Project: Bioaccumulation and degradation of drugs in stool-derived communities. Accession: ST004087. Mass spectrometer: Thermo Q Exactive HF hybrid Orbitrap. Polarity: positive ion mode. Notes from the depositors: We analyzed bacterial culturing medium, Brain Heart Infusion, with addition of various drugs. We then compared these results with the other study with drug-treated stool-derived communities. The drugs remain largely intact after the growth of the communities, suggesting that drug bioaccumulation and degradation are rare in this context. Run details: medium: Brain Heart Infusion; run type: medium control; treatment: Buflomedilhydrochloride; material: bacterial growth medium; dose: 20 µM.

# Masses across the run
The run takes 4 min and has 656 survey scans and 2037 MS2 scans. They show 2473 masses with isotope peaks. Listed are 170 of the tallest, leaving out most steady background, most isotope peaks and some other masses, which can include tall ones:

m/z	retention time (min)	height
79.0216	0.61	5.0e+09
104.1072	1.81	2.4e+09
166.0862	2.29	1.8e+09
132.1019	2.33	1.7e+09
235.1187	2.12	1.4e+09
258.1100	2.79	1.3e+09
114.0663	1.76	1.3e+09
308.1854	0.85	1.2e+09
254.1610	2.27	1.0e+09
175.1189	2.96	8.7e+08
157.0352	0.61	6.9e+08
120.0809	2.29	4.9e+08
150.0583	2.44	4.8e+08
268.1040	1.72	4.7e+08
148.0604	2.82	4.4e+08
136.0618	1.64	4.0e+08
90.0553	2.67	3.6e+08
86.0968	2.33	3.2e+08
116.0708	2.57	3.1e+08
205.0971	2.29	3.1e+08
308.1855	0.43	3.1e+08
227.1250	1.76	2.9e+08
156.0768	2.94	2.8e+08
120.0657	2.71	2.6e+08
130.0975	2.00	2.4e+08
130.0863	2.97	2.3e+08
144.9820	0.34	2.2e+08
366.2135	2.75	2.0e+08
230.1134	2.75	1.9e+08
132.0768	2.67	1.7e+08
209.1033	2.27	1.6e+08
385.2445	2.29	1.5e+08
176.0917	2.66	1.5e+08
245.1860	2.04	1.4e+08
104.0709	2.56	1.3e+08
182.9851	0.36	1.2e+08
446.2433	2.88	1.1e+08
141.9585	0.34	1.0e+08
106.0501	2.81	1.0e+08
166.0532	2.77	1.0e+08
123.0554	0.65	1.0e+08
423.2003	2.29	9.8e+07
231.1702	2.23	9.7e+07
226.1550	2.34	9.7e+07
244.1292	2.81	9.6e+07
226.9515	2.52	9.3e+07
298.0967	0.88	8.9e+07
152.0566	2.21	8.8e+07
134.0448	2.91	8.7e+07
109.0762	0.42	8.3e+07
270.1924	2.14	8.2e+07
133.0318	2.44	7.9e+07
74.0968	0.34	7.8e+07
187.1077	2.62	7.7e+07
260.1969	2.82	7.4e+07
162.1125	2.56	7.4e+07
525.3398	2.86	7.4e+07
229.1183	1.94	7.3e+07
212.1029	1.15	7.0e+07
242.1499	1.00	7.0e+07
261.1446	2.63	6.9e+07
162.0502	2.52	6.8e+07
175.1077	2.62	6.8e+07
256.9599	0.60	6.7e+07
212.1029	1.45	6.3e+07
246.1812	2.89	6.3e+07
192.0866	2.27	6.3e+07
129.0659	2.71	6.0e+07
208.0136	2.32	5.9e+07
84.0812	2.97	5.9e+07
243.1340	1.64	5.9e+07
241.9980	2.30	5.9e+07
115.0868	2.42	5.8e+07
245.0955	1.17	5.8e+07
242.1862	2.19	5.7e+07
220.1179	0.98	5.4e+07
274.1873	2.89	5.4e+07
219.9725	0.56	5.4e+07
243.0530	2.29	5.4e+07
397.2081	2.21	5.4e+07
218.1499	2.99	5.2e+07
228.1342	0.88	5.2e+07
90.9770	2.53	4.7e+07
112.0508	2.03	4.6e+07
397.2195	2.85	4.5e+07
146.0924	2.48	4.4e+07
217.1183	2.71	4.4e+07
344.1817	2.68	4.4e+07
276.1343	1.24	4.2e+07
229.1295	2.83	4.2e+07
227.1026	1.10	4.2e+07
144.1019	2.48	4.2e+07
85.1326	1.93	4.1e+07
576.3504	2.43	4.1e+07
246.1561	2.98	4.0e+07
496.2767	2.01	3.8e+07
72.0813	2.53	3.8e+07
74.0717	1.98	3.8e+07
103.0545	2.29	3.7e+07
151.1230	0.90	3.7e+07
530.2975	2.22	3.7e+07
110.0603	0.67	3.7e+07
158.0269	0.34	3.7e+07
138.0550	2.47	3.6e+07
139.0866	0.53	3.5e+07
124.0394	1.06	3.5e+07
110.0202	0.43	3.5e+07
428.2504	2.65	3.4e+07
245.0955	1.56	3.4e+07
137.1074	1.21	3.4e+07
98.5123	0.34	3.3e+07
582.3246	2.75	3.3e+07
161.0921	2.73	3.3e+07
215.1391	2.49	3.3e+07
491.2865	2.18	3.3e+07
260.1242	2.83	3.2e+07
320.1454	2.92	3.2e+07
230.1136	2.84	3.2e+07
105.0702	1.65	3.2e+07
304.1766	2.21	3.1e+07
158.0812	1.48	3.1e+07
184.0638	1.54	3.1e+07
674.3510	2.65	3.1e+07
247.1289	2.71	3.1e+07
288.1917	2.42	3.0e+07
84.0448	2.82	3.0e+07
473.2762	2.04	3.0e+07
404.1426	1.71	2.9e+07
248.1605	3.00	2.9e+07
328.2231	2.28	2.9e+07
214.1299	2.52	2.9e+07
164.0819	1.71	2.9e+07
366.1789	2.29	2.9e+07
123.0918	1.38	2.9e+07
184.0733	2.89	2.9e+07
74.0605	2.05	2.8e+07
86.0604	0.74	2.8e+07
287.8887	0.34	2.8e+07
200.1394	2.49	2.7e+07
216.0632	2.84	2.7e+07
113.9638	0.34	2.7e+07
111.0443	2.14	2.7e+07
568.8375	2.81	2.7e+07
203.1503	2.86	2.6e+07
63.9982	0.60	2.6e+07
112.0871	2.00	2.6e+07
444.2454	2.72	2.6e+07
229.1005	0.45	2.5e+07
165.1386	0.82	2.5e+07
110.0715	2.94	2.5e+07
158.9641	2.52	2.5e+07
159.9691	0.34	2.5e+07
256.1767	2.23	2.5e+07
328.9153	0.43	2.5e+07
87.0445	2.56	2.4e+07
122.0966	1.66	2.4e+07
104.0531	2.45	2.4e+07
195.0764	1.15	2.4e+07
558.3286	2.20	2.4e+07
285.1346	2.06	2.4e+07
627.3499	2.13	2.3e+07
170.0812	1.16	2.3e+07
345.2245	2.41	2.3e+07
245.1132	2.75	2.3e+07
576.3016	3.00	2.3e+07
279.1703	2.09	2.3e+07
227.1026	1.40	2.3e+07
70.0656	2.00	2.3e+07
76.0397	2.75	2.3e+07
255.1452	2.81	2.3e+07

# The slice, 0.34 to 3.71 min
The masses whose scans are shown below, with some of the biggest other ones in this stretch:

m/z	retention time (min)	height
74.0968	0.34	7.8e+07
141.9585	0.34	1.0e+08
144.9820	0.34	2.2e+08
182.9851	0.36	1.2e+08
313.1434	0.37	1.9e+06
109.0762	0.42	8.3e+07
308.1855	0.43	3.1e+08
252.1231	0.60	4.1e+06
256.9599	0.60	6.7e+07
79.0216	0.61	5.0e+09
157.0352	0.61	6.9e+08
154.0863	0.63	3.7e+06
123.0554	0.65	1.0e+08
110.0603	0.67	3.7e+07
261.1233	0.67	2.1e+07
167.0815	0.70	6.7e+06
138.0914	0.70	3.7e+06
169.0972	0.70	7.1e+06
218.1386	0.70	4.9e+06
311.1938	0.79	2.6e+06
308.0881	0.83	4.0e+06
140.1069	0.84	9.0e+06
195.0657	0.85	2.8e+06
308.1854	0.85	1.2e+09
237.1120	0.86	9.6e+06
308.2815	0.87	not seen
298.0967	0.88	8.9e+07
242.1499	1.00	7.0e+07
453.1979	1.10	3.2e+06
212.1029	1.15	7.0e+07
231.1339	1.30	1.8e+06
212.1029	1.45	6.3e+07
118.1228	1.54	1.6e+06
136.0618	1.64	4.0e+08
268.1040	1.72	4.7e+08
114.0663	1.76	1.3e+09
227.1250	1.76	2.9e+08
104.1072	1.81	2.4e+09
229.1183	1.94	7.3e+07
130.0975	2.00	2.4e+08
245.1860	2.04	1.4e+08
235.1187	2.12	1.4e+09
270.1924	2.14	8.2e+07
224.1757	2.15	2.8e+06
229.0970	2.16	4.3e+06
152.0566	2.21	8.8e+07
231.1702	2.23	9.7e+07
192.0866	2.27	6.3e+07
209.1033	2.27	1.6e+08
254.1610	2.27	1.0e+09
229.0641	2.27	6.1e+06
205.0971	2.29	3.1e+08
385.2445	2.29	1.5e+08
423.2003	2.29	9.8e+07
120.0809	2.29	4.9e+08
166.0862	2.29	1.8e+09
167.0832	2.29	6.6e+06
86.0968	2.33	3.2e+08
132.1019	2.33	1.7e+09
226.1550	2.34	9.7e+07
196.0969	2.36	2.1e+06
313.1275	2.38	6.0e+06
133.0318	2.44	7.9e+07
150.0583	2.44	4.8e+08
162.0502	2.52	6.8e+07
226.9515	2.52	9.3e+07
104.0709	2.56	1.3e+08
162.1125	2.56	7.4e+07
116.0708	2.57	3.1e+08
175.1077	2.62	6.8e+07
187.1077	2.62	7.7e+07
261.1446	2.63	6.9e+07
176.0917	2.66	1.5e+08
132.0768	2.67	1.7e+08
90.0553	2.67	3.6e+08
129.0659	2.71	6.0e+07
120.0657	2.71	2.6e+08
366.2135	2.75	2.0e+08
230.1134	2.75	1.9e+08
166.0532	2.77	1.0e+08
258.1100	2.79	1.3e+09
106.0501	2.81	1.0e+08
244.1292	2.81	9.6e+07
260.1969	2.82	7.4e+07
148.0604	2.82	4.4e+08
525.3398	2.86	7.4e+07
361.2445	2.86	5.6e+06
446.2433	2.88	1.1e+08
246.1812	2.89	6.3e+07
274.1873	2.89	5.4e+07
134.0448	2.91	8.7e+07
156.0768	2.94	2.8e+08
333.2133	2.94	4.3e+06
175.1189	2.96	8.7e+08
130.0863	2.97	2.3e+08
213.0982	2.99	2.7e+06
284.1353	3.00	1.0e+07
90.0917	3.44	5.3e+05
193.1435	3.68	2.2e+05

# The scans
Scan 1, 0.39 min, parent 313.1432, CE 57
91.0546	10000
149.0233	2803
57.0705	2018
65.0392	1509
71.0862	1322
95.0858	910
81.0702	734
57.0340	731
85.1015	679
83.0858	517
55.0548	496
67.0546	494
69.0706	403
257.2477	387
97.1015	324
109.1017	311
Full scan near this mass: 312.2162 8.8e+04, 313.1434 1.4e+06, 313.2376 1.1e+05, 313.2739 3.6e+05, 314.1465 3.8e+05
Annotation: The ion is C19H21O4+. Estimated probability 1.00. Likely class: Benzene and substituted derivatives.
Peak assignments:
- 149.0233 C8H5O3+
- 95.0858 C7H11+
- 91.0546 C7H7+
- 85.1015 C6H13+
- 83.0858 C6H11+
- 81.0702 C6H9+
- 71.0862 C5H11+
- 69.0706 C5H9+
- 67.0546 C5H7+
- 65.0392 C5H5+
- 57.0705 C4H9+
- 57.0340 C3H5O+
- 55.0548 C4H7+

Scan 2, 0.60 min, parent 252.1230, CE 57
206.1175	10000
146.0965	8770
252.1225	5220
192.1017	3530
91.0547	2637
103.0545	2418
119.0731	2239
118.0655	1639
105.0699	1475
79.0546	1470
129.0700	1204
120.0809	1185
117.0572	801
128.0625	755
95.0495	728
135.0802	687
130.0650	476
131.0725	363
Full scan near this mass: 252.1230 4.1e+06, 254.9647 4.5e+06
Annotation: C13H18NO4+; most likely C13H17NO4 as [M+H]+. No structure assigned. Estimated probability 0.95. Likely class: Carboxylic acids and derivatives.
Peak assignments:
- 252.1225 precursor
- 206.1175 C12H16NO2+ (CH2O2 lost)
- 192.1017 C11H14NO2+ (C2H4O2 lost)
- 146.0965 C10H12N+
- 135.0802 C9H11O+
- 130.0650 C9H8N+
- 129.0700 C10H9+
- 120.0809 C8H10N+
- 119.0731 C8H9N+•
- 118.0655 C8H8N+
- 105.0699 C8H9+
- 103.0545 C8H7+
- 95.0495 C6H7O+
- 91.0547 C7H7+
- 79.0546 C6H7+
Chance of each structure for C13H17NO4 [M+H]+:
- 10% COC(=O)C(C)NC(Cc1ccccc1)C(=O)O (in silico)
- 8% 1-methyl hydrogen 3-phenyl-2(s),2'(s)-iminodipropionate, COC(=O)C(Cc1ccccc1)NC(C)C(=O)O
- 4% CC(CC(=O)O)NC(Cc1ccccc1)C(=O)O (in silico)
- 78% other

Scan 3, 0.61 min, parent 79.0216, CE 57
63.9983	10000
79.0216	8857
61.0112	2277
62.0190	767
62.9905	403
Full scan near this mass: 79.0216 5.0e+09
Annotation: Best structure, with high confidence: Dimethyl sulfoxide, C[S+](C)[O-] (C2H6OS, [M+H]+). Estimated probability 0.90.
Peak assignments:
- 79.0216 precursor
- 62.9905 CH3OS+ (CH4 lost)
- 61.0112 C2H5S+ (H2O lost)
Chance of each structure for C2H6OS [M+H]+:
- 90% Dimethyl sulfoxide, C[S+](C)[O-]
- 10% other

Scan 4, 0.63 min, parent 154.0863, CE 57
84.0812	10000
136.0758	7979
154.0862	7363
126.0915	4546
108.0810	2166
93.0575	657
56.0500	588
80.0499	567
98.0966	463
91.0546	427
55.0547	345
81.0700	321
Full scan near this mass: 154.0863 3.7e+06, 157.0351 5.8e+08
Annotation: C8H12NO2+; most likely C8H11NO2 as [M+H]+. No structure assigned. Estimated probability 0.73.
Peak assignments:
- 154.0862 precursor
- 136.0758 C8H10NO+ (H2O lost)
- 126.0915 C7H12NO+ (CO lost)
- 108.0810 C7H10N+ (CH2O2 lost)
- 98.0966 C6H12N+ (C2O2 lost)
- 91.0546 C7H7+ (CH5NO2 lost)
- 84.0812 C5H10N+ (C3H2O2 lost)
- 80.0499 C5H6N+ (C3H6O2 lost)
- 56.0500 C3H6N+ (C5H6O2 lost)

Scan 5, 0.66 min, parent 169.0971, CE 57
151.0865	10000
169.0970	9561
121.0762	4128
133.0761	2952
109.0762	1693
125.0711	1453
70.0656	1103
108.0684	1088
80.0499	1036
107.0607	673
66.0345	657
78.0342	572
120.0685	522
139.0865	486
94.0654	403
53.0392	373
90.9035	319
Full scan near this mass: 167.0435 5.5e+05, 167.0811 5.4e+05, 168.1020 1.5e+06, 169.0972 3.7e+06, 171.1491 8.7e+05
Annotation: C8H13N2O2+; most likely C8H12N2O2 as [M+H]+. No structure assigned. Estimated probability 0.98. Likely class: Diazines.
Peak assignments:
- 169.0970 precursor
- 151.0865 C8H11N2O+ (H2O lost)
- 139.0865 C7H11N2O+ (CH2O lost)
- 133.0761 C8H9N2+ (2 H2O lost)
- 125.0711 C6H9N2O+ (C2H4O lost)
- 121.0762 C7H9N2+ (CH4O2 lost)
- 109.0762 C6H9N2+ (C2H4O2 lost)
- 108.0684 C6H8N2+•
- 107.0607 C6H7N2+ (C2H6O2 lost)
- 94.0654 C6H8N+ (C2H5NO2 lost)
- 80.0499 C5H6N+ (C3H7NO2 lost)
- 78.0342 C5H4N+ (C3H9NO2 lost)
- 70.0656 C4H8N+ (C4H5NO2 lost)
- 66.0345 C4H4N+
Chance of each structure for C8H12N2O2 [M+H]+:
- 24% 2-[5-(2-hydroxyethyl)pyrazin-2-yl]ethanol, OCCc1cnc(CCO)cn1
- 15% 2-[6-(2-hydroxyethyl)pyrazin-2-yl]ethanol, OCCc1cncc(CCO)n1
- 4% 2-[3-(2-hydroxyethyl)pyrazin-2-yl]ethanol, OCCc1nccnc1CCO
- 57% other

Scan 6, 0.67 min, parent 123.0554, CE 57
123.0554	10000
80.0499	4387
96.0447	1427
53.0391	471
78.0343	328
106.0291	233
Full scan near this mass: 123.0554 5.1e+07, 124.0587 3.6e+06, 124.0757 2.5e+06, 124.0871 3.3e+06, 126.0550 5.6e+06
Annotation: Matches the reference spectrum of Nicotinamide. Formula C6H6N2O, ion [M+H]+, structure NC(=O)c1cccnc1. Compound class: Organoheterocyclic compounds > Pyridines and derivatives.
Peak assignments:
- 123.0554 precursor
- 106.0291 C6H4NO+ (NH3 lost)
- 96.0447 C5H6NO+ (HCN lost)
- 80.0499 C5H6N+ (HNCO lost)
- 78.0343 C5H4N+ (CH3NO lost)
- 53.0391 C4H5+ (C2H2N2O lost)

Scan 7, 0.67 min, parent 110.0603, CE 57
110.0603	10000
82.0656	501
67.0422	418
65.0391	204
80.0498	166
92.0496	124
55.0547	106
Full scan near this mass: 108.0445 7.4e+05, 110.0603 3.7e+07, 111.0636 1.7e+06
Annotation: The ion is C6H8NO+. Estimated probability 1.00. Likely class: Pyridines and derivatives.
Peak assignments:
- 110.0603 precursor
- 92.0496 C6H6N+ (H2O lost)
- 82.0656 C5H8N+ (CO lost)
- 80.0498 C5H6N+ (CH2O lost)
- 65.0391 C5H5+ (CH3NO lost)
- 55.0547 C4H7+ (C2HNO lost)

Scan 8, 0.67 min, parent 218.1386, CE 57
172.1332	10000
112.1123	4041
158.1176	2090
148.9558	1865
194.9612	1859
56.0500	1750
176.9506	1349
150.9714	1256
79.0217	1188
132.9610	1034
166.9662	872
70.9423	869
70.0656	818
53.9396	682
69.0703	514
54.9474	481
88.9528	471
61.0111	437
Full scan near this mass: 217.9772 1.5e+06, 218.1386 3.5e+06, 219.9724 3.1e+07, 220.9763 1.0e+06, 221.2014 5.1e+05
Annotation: The ion is C10H20NO4+. Estimated probability 1.00.
Peak assignments:
- 172.1332 C9H18NO2+ (CH2O2 lost)
- 158.1176 C8H16NO2+ (C2H4O2 lost)
- 112.1123 C7H14N+
- 70.0656 C4H8N+
- 69.0703 C5H9+
- 56.0500 C3H6N+

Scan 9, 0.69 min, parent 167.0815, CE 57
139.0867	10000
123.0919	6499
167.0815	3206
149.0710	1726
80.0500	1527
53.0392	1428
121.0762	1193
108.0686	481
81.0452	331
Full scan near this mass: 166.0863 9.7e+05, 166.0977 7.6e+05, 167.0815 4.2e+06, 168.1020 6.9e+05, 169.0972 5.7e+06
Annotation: C8H11N2O2+; most likely C8H10N2O2 as [M+H]+. No structure assigned. Estimated probability 1.00. Likely class: Diazines.
Peak assignments:
- 167.0815 precursor
- 149.0710 C8H9N2O+ (H2O lost)
- 139.0867 C7H11N2O+ (CO lost)
- 123.0919 C7H11N2+ (CO2 lost)
- 121.0762 C7H9N2+ (CH2O2 lost)
- 80.0500 C5H6N+ (C3H5NO2 lost)
- 53.0392 C4H5+
Chance of each structure for C8H10N2O2 [M+H]+:
- 37% Cc1nc(C)c(C(=O)O)nc1C
- 4% 2-(2,5-dimethylpyrimidin-4-yl)acetic acid, Cc1ncc(C)c(CC(=O)O)n1
- 4% 2-(3,6-dimethylpyrazin-2-yl)acetic acid, Cc1cnc(C)c(CC(=O)O)n1
- 55% other

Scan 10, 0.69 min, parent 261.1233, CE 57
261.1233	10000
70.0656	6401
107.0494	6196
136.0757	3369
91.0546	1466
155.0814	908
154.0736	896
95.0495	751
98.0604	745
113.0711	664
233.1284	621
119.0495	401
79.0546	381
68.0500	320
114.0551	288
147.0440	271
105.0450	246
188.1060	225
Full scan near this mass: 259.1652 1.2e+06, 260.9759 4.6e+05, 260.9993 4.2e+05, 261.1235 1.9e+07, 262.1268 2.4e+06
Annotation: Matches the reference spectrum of cyclo(tyrosyl-prolyl). Formula C14H16N2O3, ion [M+H]+, structure O=C1C(Cc2ccc(O)cc2)N=C(O)C2CCCN12. Belongs to Organic acids and derivatives > Carboxylic acids and derivatives.
Peak assignments:
- 261.1233 precursor
- 233.1284 C13H17N2O2+ (CO lost)
- 155.0814 C7H11N2O2+ (*C1N=C(O)C2CCCN2C1=O)
- 154.0736 C7H10N2O2+•
- 147.0440 C9H7O2+
- 136.0757 C8H10NO+ tyrosine immonium
- 119.0495 C8H7O+
- 114.0551 C5H8NO2+
- 113.0711 C5H9N2O+
- 107.0494 C7H7O+ hydroxybenzyl
- 105.0450 C6H5N2+
- 98.0604 C5H8NO+
- 95.0495 C6H7O+ (*c1ccc(O)cc1)
- 91.0546 C7H7+ benzyl/tropylium
- 79.0546 C6H7+
- 70.0656 C4H8N+ pyrrolinium (proline/pyrrolidine immonium)

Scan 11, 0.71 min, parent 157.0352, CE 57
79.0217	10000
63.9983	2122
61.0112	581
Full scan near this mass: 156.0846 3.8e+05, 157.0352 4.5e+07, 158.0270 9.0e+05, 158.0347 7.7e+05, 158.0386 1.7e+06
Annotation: Appears at about the same time as scan 3, and the two masses fit one molecule, C2H6OS, as [M+H]+ there and [2M+H]+ here. That would make the ion C4H13O2S2+.
Peak assignments:
- 79.0217 C2H7OS+ (C2H6OS lost)
- 61.0112 C2H5S+

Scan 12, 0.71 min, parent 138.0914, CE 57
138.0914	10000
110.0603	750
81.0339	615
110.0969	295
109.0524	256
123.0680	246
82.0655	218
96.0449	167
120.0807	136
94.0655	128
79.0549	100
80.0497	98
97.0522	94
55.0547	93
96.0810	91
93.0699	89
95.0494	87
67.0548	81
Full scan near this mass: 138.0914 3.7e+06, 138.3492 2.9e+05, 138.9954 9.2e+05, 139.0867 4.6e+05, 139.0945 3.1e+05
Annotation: The ion is C8H12NO+. Estimated probability 0.99.
Peak assignments:
- 138.0914 precursor
- 123.0680 C7H9NO+•
- 120.0807 C8H10N+ (H2O lost)
- 110.0969 C7H12N+ (CO lost)
- 110.0603 C6H8NO+ (C2H4 lost)
- 109.0524 C6H7NO+•
- 96.0810 C6H10N+ (C2H2O lost)
- 96.0449 C5H6NO+ (C3H6 lost)
- 95.0494 C6H7O+ (C2H5N lost)
- 94.0655 C6H8N+ (C2H4O lost)
- 93.0699 C7H9+ (CH3NO lost)
- 82.0655 C5H8N+ (C3H4O lost)
- 81.0339 C5H5O+ (C3H7N lost)
- 80.0497 C5H6N+ (C3H6O lost)
- 79.0549 C6H7+ (C2H5NO lost)
- 67.0548 C5H7+ (C3H5NO lost)
- 55.0547 C4H7+ (C4H5NO lost)

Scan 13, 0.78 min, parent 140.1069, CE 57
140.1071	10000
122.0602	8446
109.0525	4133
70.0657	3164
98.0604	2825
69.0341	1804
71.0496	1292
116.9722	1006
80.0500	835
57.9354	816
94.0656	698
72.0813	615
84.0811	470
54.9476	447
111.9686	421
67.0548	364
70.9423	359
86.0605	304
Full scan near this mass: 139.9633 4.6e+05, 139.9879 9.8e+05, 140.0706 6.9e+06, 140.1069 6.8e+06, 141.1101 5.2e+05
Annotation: Ion formula probably C8H14NO+. Possibly formed in the source. The spectrum may be mixed.

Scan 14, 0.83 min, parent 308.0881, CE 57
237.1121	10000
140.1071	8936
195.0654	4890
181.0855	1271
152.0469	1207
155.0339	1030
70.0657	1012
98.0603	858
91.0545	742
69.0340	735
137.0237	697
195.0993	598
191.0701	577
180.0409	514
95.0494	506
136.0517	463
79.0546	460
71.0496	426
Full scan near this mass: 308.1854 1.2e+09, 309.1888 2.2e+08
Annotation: By mass alone: 140.1071 C8H14NO+, 98.0603 C5H8NO+, 95.0494 C6H7O+, 91.0545 C7H7+, 70.0657 C4H8N+, 69.0340 C4H5O+. The spectrum may be mixed.

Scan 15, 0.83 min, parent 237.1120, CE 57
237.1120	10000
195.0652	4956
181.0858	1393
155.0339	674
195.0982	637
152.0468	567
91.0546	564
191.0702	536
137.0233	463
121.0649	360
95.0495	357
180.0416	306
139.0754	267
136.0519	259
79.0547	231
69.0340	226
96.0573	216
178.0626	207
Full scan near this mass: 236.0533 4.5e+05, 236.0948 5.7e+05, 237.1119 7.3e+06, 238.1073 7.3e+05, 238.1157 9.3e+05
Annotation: The ion is C13H17O4+. Possibly formed in the source. Estimated probability 0.99.
Peak assignments:
- 237.1120 precursor
- 195.0652 C10H11O4+ (C3H6 lost)
- 191.0702 C11H11O3+ (C2H6O lost)
- 181.0858 C10H13O3+ (C3H4O lost)
- 155.0339 C7H7O4+ (C6H10 lost)
- 152.0468 C8H8O3+•
- 139.0754 C8H11O2+ (C5H6O2 lost)
- 137.0233 C7H5O3+
- 121.0649 C8H9O+
- 95.0495 C6H7O+
- 91.0546 C7H7+
- 79.0547 C6H7+
- 69.0340 C4H5O+

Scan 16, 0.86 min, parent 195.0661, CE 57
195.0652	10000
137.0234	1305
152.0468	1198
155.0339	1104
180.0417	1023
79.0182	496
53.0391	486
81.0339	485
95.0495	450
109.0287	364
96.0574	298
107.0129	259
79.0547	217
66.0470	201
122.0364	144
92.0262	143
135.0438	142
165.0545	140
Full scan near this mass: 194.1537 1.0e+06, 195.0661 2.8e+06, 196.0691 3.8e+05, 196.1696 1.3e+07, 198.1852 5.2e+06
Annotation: Appears at about the same time as scan 15, whose fragments include this mass, so it may be a piece broken off in the ion source. Going by this scan only: By mass alone: 137.0234 C7H5O3+, 109.0287 C6H5O2+, 95.0495 C6H7O+, 81.0339 C5H5O+, 79.0547 C6H7+, 79.0182 C5H3O+, 53.0391 C4H5+.

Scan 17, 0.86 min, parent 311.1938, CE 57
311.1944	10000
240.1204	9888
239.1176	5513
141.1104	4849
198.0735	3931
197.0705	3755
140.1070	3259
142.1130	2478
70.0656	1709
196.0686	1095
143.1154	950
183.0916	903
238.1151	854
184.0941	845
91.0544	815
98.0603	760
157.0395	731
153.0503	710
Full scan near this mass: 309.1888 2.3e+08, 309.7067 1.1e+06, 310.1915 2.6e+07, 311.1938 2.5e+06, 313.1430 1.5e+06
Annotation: By mass alone: 140.1070 C8H14NO+, 98.0603 C5H8NO+, 91.0544 C7H7+, 70.0656 C4H8N+. Possible markers: 70.0656 (proline immonium).

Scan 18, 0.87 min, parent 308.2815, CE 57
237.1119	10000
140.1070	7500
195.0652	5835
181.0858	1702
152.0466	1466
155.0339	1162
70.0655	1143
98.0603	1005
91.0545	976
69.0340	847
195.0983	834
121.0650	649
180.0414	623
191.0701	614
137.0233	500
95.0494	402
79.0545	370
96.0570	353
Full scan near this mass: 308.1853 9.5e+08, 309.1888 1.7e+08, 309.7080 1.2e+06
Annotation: By mass alone: 98.0603 C5H8NO+, 91.0545 C7H7+, 70.0655 C4H8N+, 69.0340 C4H5O+.

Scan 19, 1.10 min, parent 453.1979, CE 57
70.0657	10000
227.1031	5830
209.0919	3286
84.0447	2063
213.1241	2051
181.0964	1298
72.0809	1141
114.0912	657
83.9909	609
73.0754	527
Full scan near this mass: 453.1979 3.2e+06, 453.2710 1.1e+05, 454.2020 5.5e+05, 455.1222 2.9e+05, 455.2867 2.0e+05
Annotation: The ion is C20H29N4O8+. Estimated probability 0.97.
Peak assignments:
- 227.1031 C10H15N2O4+
- 213.1241 C10H17N2O3+
- 209.0919 C10H13N2O3+
- 114.0912 C6H12NO+
- 84.0447 C4H6NO+
- 73.0754 C3H9N2+
- 72.0809 C4H10N+
- 70.0657 C4H8N+

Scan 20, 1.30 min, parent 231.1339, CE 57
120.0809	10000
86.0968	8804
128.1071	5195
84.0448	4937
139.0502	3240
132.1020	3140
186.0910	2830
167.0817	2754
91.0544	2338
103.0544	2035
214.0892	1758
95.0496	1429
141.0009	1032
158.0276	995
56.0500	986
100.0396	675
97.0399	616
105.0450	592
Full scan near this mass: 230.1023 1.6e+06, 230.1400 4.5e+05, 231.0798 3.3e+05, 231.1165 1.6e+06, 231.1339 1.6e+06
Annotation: Ion formula probably C10H19N2O4+. Estimated probability 0.57. The spectrum may be mixed.
Peak assignments:
- 167.0817 C8H11N2O2+
- 132.1020 C6H14NO2+ (C4H5NO2 lost)
- 128.1071 C7H14NO+
- 120.0809 C8H10N+
- 105.0450 C6H5N2+
- 103.0544 C8H7+
- 100.0396 C4H6NO2+
- 97.0399 C4H5N2O+
- 95.0496 C6H7O+
- 91.0544 C7H7+
- 86.0968 C5H12N+
- 84.0448 C4H6NO+
- 56.0500 C3H6N+

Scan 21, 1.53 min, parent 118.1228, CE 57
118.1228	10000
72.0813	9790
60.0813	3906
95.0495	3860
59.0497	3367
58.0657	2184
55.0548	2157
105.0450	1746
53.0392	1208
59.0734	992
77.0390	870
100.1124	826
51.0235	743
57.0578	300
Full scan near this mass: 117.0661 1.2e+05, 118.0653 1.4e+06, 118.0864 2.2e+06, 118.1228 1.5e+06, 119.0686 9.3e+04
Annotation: The ion is C6H16NO+. Estimated probability 1.00. Likely class: Organonitrogen compounds.
Peak assignments:
- 118.1228 precursor
- 100.1124 C6H14N+ (H2O lost)
- 72.0813 C4H10N+ (C2H6O lost)
- 60.0813 C3H10N+ (C3H6O lost)
- 59.0497 C3H7O+ (C3H9N lost)
- 58.0657 C3H8N+ (C3H8O lost)
- 55.0548 C4H7+
- 53.0392 C4H5+

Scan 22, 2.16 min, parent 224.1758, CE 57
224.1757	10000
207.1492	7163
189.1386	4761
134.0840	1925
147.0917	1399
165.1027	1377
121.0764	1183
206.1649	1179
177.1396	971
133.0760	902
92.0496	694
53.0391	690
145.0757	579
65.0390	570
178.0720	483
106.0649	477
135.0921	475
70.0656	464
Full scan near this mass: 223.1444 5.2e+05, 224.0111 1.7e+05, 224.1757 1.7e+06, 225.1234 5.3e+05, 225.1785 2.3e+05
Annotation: C12H22N3O+; most likely C12H21N3O as [M+H]+. No structure assigned. Estimated probability 0.83.
Peak assignments:
- 224.1757 precursor
- 207.1492 C12H19N2O+ (NH3 lost)
- 206.1649 C12H20N3+ (H2O lost)
- 189.1386 C12H17N2+ (H2O + NH3 lost)
- 177.1396 C11H17N2+ (CH5NO lost)
- 165.1027 C9H13N2O+ (C3H9N lost)
- 147.0917 C9H11N2+
- 135.0921 C8H11N2+ (C4H11NO lost)
- 134.0840 C8H10N2+•
- 121.0764 C7H9N2+
- 106.0649 C7H8N+
- 92.0496 C6H6N+
- 70.0656 C4H8N+
- 65.0390 C5H5+
- 53.0391 C4H5+

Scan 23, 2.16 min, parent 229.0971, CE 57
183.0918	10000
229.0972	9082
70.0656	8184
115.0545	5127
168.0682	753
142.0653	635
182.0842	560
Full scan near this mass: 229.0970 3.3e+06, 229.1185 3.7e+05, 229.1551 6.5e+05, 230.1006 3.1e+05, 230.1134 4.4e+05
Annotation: The ion is C13H13N2O2+. Estimated probability 0.99.
Peak assignments:
- 229.0972 precursor
- 183.0918 C12H11N2+ (CH2O2 lost)
- 142.0653 C10H8N+ (C3H5NO2 lost)
- 115.0545 C9H7+
- 70.0656 C4H8N+

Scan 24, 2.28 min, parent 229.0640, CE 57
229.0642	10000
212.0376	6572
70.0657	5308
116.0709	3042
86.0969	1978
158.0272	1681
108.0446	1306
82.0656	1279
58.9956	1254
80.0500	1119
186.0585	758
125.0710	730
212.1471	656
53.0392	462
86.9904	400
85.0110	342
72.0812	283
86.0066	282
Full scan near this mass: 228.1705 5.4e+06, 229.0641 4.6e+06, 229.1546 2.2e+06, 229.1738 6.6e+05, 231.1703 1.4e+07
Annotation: Ion formula probably C9H13N2O3S+. Estimated probability 0.74.
Peak assignments:
- 229.0642 precursor
- 212.0376 C9H10NO3S+ (NH3 lost)
- 186.0585 C8H12NO2S+ (HNCO lost)
- 158.0272 C6H8NO2S+ (C3H5NO lost)
- 125.0710 C6H9N2O+
- 116.0709 C5H10NO2+
- 108.0446 C6H6NO+
- 86.9904 C3H3OS+
- 86.0066 C3H4NS+
- 85.0110 C4H5S+
- 82.0656 C5H8N+
- 80.0500 C5H6N+
- 72.0812 C4H10N+
- 70.0657 C4H8N+
- 58.9956 C2H3S+
- 53.0392 C4H5+

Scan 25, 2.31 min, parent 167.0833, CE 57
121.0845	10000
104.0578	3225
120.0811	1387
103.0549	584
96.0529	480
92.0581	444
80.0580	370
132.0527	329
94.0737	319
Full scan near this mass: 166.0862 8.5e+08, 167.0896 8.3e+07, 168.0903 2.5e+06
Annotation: By mass alone: 120.0811 C8H10N+, 103.0549 C8H7+. The spectrum may be mixed.

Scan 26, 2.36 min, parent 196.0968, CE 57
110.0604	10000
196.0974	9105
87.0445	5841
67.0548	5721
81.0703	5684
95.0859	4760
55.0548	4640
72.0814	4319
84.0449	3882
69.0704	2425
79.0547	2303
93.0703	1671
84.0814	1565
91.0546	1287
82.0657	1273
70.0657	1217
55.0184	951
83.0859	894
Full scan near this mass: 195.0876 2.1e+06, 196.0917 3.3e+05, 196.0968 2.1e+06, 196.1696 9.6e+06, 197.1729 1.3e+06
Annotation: The ion is C10H14NO3+. Estimated probability 0.93.
Peak assignments:
- 196.0974 precursor
- 110.0604 C6H8NO+ (C4H6O2 lost)
- 95.0859 C7H11+
- 93.0703 C7H9+
- 91.0546 C7H7+
- 87.0445 C4H7O2+
- 84.0814 C5H10N+
- 84.0449 C4H6NO+
- 83.0859 C6H11+
- 82.0657 C5H8N+
- 81.0703 C6H9+
- 79.0547 C6H7+
- 72.0814 C4H10N+
- 70.0657 C4H8N+
- 69.0704 C5H9+
- 67.0548 C5H7+
- 55.0548 C4H7+
- 55.0184 C3H3O+

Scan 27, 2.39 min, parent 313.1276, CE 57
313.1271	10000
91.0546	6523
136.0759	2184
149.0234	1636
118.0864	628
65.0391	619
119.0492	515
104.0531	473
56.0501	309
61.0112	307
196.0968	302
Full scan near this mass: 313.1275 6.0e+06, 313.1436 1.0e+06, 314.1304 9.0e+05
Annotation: By mass alone: 149.0234 C8H5O3+, 136.0759 C8H10NO+, 119.0492 C8H7O+, 118.0864 C5H12NO2+, 91.0546 C7H7+, 65.0391 C5H5+. Possible markers: 149.0234 (phthalate), 136.0759 (tyrosine immonium), 91.0546 (benzyl or tropylium).

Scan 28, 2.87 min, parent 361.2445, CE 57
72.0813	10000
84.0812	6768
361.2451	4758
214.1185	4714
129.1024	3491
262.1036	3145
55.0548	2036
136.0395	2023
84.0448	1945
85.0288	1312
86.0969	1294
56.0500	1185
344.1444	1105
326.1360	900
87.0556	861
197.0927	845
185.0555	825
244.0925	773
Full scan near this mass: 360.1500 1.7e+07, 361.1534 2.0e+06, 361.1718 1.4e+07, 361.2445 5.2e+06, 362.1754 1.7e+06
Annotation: C16H33N4O5+; most likely C16H32N4O5 as [M+H]+. No structure assigned. Estimated probability 0.92.
Peak assignments:
- 361.2451 precursor
- 214.1185 C9H16N3O3+
- 197.0927 C9H13N2O3+
- 185.0555 C7H9N2O4+
- 136.0395 C7H6NO2+
- 129.1024 C6H13N2O+
- 87.0556 C3H7N2O+
- 86.0969 C5H12N+
- 85.0288 C4H5O2+
- 84.0812 C5H10N+
- 84.0448 C4H6NO+
- 72.0813 C4H10N+
- 56.0500 C3H6N+
- 55.0548 C4H7+

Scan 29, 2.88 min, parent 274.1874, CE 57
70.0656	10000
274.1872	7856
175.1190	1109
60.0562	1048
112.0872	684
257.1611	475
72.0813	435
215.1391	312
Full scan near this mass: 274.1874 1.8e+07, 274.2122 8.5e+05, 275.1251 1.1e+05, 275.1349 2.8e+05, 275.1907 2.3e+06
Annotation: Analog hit: 2-(2-amino-5-carbamimidamidopentanamido)-3-methylpentanoic acid | CCC(C)C(NC(=O)C(N)CCCN=C(N)N)C(=O)O | [M+H]+ | delta -14.0157 | -CH2. (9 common, 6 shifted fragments) That gives C11H23N5O3 ([M+H]+). Likely change: one CH2 fewer (demethylated form or lower homolog). The scaffold is a hypothesis.
Peak assignments:
- 274.1872 precursor
- 257.1611 C11H21N4O3+ (NH3 lost)
- 215.1391 C10H19N2O3+ (CH5N3 lost)
- 175.1190 C6H15N4O2+ (C5H9NO lost)
- 112.0872 C5H10N3+
- 72.0813 C4H10N+
- 70.0656 C4H8N+

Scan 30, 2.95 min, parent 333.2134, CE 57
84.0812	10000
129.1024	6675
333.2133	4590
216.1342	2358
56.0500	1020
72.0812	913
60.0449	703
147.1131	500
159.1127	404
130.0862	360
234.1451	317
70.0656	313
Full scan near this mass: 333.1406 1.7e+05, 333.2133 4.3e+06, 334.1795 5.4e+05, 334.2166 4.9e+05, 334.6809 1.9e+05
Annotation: C14H29N4O5+; most likely C14H28N4O5 as [M+H]+. No structure assigned. Estimated probability 1.00.
Peak assignments:
- 333.2133 precursor
- 216.1342 C9H18N3O3+
- 159.1127 C7H15N2O2+
- 147.1131 C6H15N2O2+
- 129.1024 C6H13N2O+
- 84.0812 C5H10N+
- 72.0812 C4H10N+
- 60.0449 C2H6NO+
- 56.0500 C3H6N+
Chance of each structure for C14H28N4O5 [M+H]+:
- 44% Ser-Lys-Val, CC(C)C(NC(=O)C(CCCCN)NC(=O)C(N)CO)C(=O)O
- 56% other

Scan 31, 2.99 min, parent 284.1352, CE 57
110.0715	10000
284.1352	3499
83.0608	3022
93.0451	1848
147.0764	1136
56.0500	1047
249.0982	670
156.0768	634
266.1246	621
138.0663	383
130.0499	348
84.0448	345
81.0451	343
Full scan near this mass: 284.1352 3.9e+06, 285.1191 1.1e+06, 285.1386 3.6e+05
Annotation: C11H18N5O4+; most likely C11H17N5O4 as [M+H]+. No structure assigned. Estimated probability 1.00.
Peak assignments:
- 284.1352 precursor
- 266.1246 C11H16N5O3+ (H2O lost)
- 249.0982 C11H13N4O3+ (H2O + NH3 lost)
- 156.0768 C6H10N3O2+
- 147.0764 C5H11N2O3+
- 110.0715 C5H8N3+
- 93.0451 C5H5N2+
- 83.0608 C4H7N2+
- 56.0500 C3H6N+
Chance of each structure for C11H17N5O4 [M+H]+:
- 45% Histidylglutamine, NC(=O)CCC(NC(=O)C(N)Cc1c[nH]cn1)C(=O)O
- 55% other

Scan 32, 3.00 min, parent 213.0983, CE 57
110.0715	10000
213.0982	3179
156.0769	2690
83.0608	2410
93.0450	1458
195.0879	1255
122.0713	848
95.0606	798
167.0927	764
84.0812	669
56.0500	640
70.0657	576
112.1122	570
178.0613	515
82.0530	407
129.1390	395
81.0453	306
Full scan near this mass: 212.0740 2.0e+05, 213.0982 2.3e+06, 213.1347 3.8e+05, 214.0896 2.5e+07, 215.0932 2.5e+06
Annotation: Likely Gly-his, NCC(=O)NC(Cc1cnc[nH]1)C(=O)O or a close isomer (C8H12N4O3, [M+H]+). Estimated probability 0.75. Likely class: Carboxylic acids and derivatives.
Peak assignments:
- 213.0982 precursor
- 195.0879 C8H11N4O2+ (H2O lost)
- 178.0613 C8H8N3O2+ (H2O + NH3 lost)
- 167.0927 C7H11N4O+ (CH2O2 lost)
- 156.0769 C6H10N3O2+ (C2H3NO lost)
- 122.0713 C6H8N3+ (C2H5NO3 lost)
- 110.0715 C5H8N3+
- 95.0606 C5H7N2+
- 93.0450 C5H5N2+
- 84.0812 C5H10N+
- 83.0608 C4H7N2+
- 70.0657 C4H8N+
- 56.0500 C3H6N+

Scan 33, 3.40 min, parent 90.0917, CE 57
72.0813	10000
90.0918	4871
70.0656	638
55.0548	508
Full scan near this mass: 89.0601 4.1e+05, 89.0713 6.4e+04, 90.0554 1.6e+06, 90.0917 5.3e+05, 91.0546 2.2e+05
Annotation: [M+H]+ of C4H11NO; a weak lead is Dimethylethanolamine, CN(C)CCO or something close to it. Estimated probability 0.52. Likely class: Organonitrogen compounds. The spectrum may be mixed.
Peak assignments:
- 90.0918 precursor
- 72.0813 C4H10N+ (H2O lost)
- 55.0548 C4H7+ (H2O + NH3 lost)
Chance of each structure for C4H11NO [M+H]+:
- 45% Dimethylethanolamine, CN(C)CCO
- 55% other

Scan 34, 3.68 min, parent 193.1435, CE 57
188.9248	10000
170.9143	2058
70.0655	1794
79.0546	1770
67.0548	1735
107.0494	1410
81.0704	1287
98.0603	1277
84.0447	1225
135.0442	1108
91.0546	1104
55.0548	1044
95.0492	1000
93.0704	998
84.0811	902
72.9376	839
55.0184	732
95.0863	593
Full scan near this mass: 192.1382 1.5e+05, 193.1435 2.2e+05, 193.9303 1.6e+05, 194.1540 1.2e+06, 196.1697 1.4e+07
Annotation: By mass alone: 84.0811 C5H10N+, 70.0655 C4H8N+. Possible markers: 70.0655 (proline immonium).

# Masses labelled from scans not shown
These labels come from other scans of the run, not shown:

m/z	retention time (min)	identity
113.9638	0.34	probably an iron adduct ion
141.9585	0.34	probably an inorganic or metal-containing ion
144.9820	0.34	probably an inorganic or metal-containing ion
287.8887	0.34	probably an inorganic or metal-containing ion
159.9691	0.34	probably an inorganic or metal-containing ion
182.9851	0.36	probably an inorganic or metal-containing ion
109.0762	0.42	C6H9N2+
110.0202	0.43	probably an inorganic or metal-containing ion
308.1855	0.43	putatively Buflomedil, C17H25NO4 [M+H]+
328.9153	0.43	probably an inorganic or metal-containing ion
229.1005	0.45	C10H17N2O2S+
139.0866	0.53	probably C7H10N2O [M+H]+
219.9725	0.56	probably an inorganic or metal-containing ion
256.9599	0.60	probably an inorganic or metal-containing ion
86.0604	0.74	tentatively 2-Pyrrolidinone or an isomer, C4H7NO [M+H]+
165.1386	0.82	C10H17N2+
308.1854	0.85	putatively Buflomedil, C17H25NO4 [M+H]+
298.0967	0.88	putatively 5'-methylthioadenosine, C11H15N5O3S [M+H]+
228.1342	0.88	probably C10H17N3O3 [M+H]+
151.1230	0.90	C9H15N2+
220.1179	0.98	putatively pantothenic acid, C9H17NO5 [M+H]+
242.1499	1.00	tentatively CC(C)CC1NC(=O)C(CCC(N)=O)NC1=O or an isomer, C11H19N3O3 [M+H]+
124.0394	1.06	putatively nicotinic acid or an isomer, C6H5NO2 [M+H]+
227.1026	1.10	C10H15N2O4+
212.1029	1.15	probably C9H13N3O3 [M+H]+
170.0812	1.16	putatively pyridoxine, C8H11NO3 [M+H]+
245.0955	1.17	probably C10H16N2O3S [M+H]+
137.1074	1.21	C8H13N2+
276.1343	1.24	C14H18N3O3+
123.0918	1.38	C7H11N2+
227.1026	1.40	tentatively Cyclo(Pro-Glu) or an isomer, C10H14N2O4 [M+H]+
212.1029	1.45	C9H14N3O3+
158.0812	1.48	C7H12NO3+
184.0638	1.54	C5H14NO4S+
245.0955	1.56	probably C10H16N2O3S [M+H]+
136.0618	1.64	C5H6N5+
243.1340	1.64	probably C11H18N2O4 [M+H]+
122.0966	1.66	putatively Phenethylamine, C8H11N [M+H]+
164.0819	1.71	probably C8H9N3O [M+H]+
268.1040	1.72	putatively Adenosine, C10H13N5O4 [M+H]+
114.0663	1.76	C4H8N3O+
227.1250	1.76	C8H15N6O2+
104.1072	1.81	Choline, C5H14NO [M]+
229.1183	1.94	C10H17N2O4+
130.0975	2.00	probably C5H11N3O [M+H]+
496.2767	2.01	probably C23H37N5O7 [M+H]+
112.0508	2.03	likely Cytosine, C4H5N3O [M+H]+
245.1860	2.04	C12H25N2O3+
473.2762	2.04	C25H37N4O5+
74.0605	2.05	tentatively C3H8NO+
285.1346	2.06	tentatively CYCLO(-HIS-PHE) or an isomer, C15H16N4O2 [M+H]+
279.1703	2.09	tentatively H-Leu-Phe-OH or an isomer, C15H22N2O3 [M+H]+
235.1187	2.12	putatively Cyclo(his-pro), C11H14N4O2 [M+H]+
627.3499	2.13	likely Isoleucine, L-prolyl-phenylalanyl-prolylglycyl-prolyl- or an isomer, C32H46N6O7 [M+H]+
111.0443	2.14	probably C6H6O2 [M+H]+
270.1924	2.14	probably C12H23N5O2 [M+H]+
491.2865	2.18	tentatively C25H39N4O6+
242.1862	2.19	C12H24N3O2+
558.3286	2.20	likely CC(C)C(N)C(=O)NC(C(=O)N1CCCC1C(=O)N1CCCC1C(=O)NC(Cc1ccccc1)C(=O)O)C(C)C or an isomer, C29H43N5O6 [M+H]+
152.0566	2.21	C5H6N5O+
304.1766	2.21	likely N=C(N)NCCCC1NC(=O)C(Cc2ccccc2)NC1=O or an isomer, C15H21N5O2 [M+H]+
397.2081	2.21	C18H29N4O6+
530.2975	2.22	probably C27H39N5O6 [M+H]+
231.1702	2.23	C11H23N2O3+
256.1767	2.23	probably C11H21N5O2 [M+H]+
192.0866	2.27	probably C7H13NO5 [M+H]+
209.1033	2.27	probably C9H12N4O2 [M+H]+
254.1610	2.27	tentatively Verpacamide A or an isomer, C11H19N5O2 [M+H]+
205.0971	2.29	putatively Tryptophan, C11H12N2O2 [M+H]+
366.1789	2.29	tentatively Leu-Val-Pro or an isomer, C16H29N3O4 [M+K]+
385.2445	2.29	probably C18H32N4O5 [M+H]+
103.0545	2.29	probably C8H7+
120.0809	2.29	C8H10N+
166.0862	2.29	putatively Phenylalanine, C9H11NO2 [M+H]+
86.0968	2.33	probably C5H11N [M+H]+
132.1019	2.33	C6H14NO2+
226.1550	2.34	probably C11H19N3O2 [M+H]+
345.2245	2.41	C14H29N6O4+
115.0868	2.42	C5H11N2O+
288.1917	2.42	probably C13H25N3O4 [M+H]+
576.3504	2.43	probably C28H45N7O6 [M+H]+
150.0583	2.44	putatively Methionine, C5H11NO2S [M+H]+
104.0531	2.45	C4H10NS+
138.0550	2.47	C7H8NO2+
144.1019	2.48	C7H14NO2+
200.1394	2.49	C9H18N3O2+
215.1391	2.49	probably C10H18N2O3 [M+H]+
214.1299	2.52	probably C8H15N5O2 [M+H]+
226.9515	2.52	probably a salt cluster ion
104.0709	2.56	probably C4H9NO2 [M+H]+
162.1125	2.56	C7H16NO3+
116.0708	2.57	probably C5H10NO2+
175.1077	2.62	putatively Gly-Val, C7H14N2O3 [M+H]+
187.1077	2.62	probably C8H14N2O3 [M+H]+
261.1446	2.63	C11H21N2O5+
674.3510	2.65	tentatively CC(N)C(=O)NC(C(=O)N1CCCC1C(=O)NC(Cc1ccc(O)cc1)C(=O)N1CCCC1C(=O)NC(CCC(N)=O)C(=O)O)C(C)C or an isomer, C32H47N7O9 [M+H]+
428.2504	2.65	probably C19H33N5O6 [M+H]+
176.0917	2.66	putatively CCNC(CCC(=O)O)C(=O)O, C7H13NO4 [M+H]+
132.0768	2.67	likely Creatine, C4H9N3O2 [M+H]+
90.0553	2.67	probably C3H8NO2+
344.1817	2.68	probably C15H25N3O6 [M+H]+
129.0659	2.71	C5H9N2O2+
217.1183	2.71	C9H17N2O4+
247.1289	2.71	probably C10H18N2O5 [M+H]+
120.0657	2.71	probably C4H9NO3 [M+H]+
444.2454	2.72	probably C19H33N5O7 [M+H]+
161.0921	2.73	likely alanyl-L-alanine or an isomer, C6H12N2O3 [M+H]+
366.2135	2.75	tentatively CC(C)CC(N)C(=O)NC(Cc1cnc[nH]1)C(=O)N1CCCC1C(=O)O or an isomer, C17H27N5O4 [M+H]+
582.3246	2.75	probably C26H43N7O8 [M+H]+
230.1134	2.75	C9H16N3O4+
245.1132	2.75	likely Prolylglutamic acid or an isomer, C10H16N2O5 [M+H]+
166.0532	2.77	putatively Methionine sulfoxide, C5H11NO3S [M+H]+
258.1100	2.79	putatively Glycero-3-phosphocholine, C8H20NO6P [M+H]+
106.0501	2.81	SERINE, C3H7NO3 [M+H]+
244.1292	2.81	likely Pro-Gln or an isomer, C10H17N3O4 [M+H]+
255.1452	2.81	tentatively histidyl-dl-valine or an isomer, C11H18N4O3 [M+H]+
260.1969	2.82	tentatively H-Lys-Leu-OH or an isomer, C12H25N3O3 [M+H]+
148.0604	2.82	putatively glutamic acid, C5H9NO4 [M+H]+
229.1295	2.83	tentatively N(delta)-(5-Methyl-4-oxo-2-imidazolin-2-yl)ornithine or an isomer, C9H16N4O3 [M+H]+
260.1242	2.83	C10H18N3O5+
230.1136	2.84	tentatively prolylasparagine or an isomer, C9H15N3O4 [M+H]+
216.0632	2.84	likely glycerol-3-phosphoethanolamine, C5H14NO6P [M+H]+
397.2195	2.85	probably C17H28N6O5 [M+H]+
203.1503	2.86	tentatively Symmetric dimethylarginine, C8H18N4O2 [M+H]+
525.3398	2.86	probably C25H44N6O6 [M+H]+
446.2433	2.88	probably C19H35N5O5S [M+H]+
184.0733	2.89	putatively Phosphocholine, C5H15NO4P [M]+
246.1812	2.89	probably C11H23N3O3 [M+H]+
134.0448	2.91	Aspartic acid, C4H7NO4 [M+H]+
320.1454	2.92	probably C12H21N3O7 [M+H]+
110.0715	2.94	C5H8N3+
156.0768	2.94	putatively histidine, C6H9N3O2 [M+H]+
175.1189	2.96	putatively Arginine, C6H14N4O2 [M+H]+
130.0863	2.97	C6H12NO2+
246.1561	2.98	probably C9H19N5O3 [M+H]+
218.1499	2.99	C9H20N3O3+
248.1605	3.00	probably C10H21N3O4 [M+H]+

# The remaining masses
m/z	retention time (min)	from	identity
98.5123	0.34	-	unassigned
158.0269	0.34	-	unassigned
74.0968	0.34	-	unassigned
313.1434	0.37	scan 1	C19H21O4+
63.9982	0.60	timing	probably an in-source fragment of the molecule that gives 79.0216 (Dimethyl sulfoxide), usually a lab contaminant
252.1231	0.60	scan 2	probably C13H17NO4 [M+H]+
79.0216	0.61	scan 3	Dimethyl sulfoxide, C2H6OS [M+H]+, usually a lab contaminant
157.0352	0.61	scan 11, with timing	probably [2M+H]+ of the molecule that gives 79.0216 (Dimethyl sulfoxide), usually a lab contaminant
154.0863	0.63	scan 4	probably C8H11NO2 [M+H]+
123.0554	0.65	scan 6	putatively Nicotinamide, C6H6N2O [M+H]+
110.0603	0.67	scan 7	C6H8NO+
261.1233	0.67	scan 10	putatively cyclo(tyrosyl-prolyl), C14H16N2O3 [M+H]+
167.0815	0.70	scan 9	probably C8H10N2O2 [M+H]+
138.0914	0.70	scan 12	C8H12NO+
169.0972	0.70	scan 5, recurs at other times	probably C8H12N2O2 [M+H]+ (perhaps background, or a peak's tail)
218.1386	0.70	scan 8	C10H20NO4+
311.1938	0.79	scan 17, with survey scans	probably an isotope peak of 308.1854
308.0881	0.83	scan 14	unassigned
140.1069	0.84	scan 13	tentatively C8H14NO+ (the spectrum may be mixed)
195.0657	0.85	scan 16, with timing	probably an in-source fragment of the molecule that gives 237.1120 (C13H17O4+)
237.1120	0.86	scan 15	C13H17O4+
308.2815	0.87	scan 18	unassigned
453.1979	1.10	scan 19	C20H29N4O8+
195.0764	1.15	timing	probably [M+H-NH3]+ of the molecule that gives 212.1029 (C9H13N3O3)
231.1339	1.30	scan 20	tentatively C10H19N2O4+ (the spectrum may be mixed)
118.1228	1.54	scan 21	C6H16NO+
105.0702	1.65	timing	probably [M+H-NH3]+ of the molecule that gives 122.0966 (putatively Phenethylamine)
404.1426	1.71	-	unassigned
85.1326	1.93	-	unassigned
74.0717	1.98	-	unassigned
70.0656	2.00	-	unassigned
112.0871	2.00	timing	probably [M+H-H2O]+ of the molecule that gives 130.0975 (C5H11N3O)
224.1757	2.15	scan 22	probably C12H21N3O [M+H]+
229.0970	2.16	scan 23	C13H13N2O2+
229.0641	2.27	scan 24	tentatively C9H13N2O3S+
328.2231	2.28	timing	probably [M+H]+ of the molecule that gives 366.1789 (tentatively Leu-Val-Pro or an isomer)
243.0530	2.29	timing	probably [M+K]+ of the molecule that gives 205.0971 (putatively Tryptophan)
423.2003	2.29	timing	probably [M+K]+ of the molecule that gives 385.2445 (C18H32N4O5)
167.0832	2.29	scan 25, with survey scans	probably an isotope peak of 166.0862
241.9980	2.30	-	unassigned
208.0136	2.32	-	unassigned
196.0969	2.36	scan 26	C10H14NO3+
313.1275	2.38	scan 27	unassigned
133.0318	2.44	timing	probably [M+H-NH3]+ of the molecule that gives 150.0583 (putatively Methionine)
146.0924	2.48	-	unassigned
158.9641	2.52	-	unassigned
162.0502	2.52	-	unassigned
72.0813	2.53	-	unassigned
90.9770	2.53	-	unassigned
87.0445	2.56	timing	probably [M+H-NH3]+ of the molecule that gives 104.0709 (C4H9NO2)
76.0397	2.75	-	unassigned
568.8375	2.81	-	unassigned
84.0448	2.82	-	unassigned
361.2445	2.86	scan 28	probably C16H32N4O5 [M+H]+
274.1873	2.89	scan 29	probably C11H23N5O3 [M+H]+
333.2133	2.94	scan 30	probably C14H28N4O5 [M+H]+
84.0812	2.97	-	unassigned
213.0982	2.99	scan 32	likely Gly-his or an isomer, C8H12N4O3 [M+H]+
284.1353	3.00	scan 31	probably C11H17N5O4 [M+H]+
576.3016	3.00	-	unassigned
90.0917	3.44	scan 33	tentatively Dimethylethanolamine or an isomer, C4H11NO [M+H]+ (the spectrum may be mixed)
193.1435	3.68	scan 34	unassigned

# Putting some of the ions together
- At 0.61 min, 3 masses probably come from one molecule, Dimethyl sulfoxide (C2H6OS), usually a lab contaminant: 79.0216 [M+H]+, 157.0352 [2M+H]+ and 63.9982 fragment.
- At 1.15 min, 2 masses probably come from one molecule, C9H13N3O3: 212.1029 [M+H]+ and 195.0764 [M+H-NH3]+.
- At 1.66 min, 2 masses probably come from one molecule, putatively Phenethylamine (C8H11N): 122.0966 [M+H]+ and 105.0702 [M+H-NH3]+.
- At 2.00 min, 2 masses probably come from one molecule, C5H11N3O: 130.0975 [M+H]+ and 112.0871 [M+H-H2O]+.
- At 2.29 min, 2 masses probably come from one molecule, putatively Tryptophan (C11H12N2O2): 205.0971 [M+H]+ and 243.0530 [M+K]+.
- At 2.29 min, 2 masses probably come from one molecule, tentatively Leu-Val-Pro or an isomer (C16H29N3O4): 366.1789 [M+K]+ and 328.2231 [M+H]+.
- At 2.29 min, 2 masses probably come from one molecule, C18H32N4O5: 385.2445 [M+H]+ and 423.2003 [M+K]+.
- At 2.44 min, 2 masses probably come from one molecule, putatively Methionine (C5H11NO2S): 150.0583 [M+H]+ and 133.0318 [M+H-NH3]+.
- At 2.56 min, 2 masses probably come from one molecule, C4H9NO2: 104.0709 [M+H]+ and 87.0445 [M+H-NH3]+.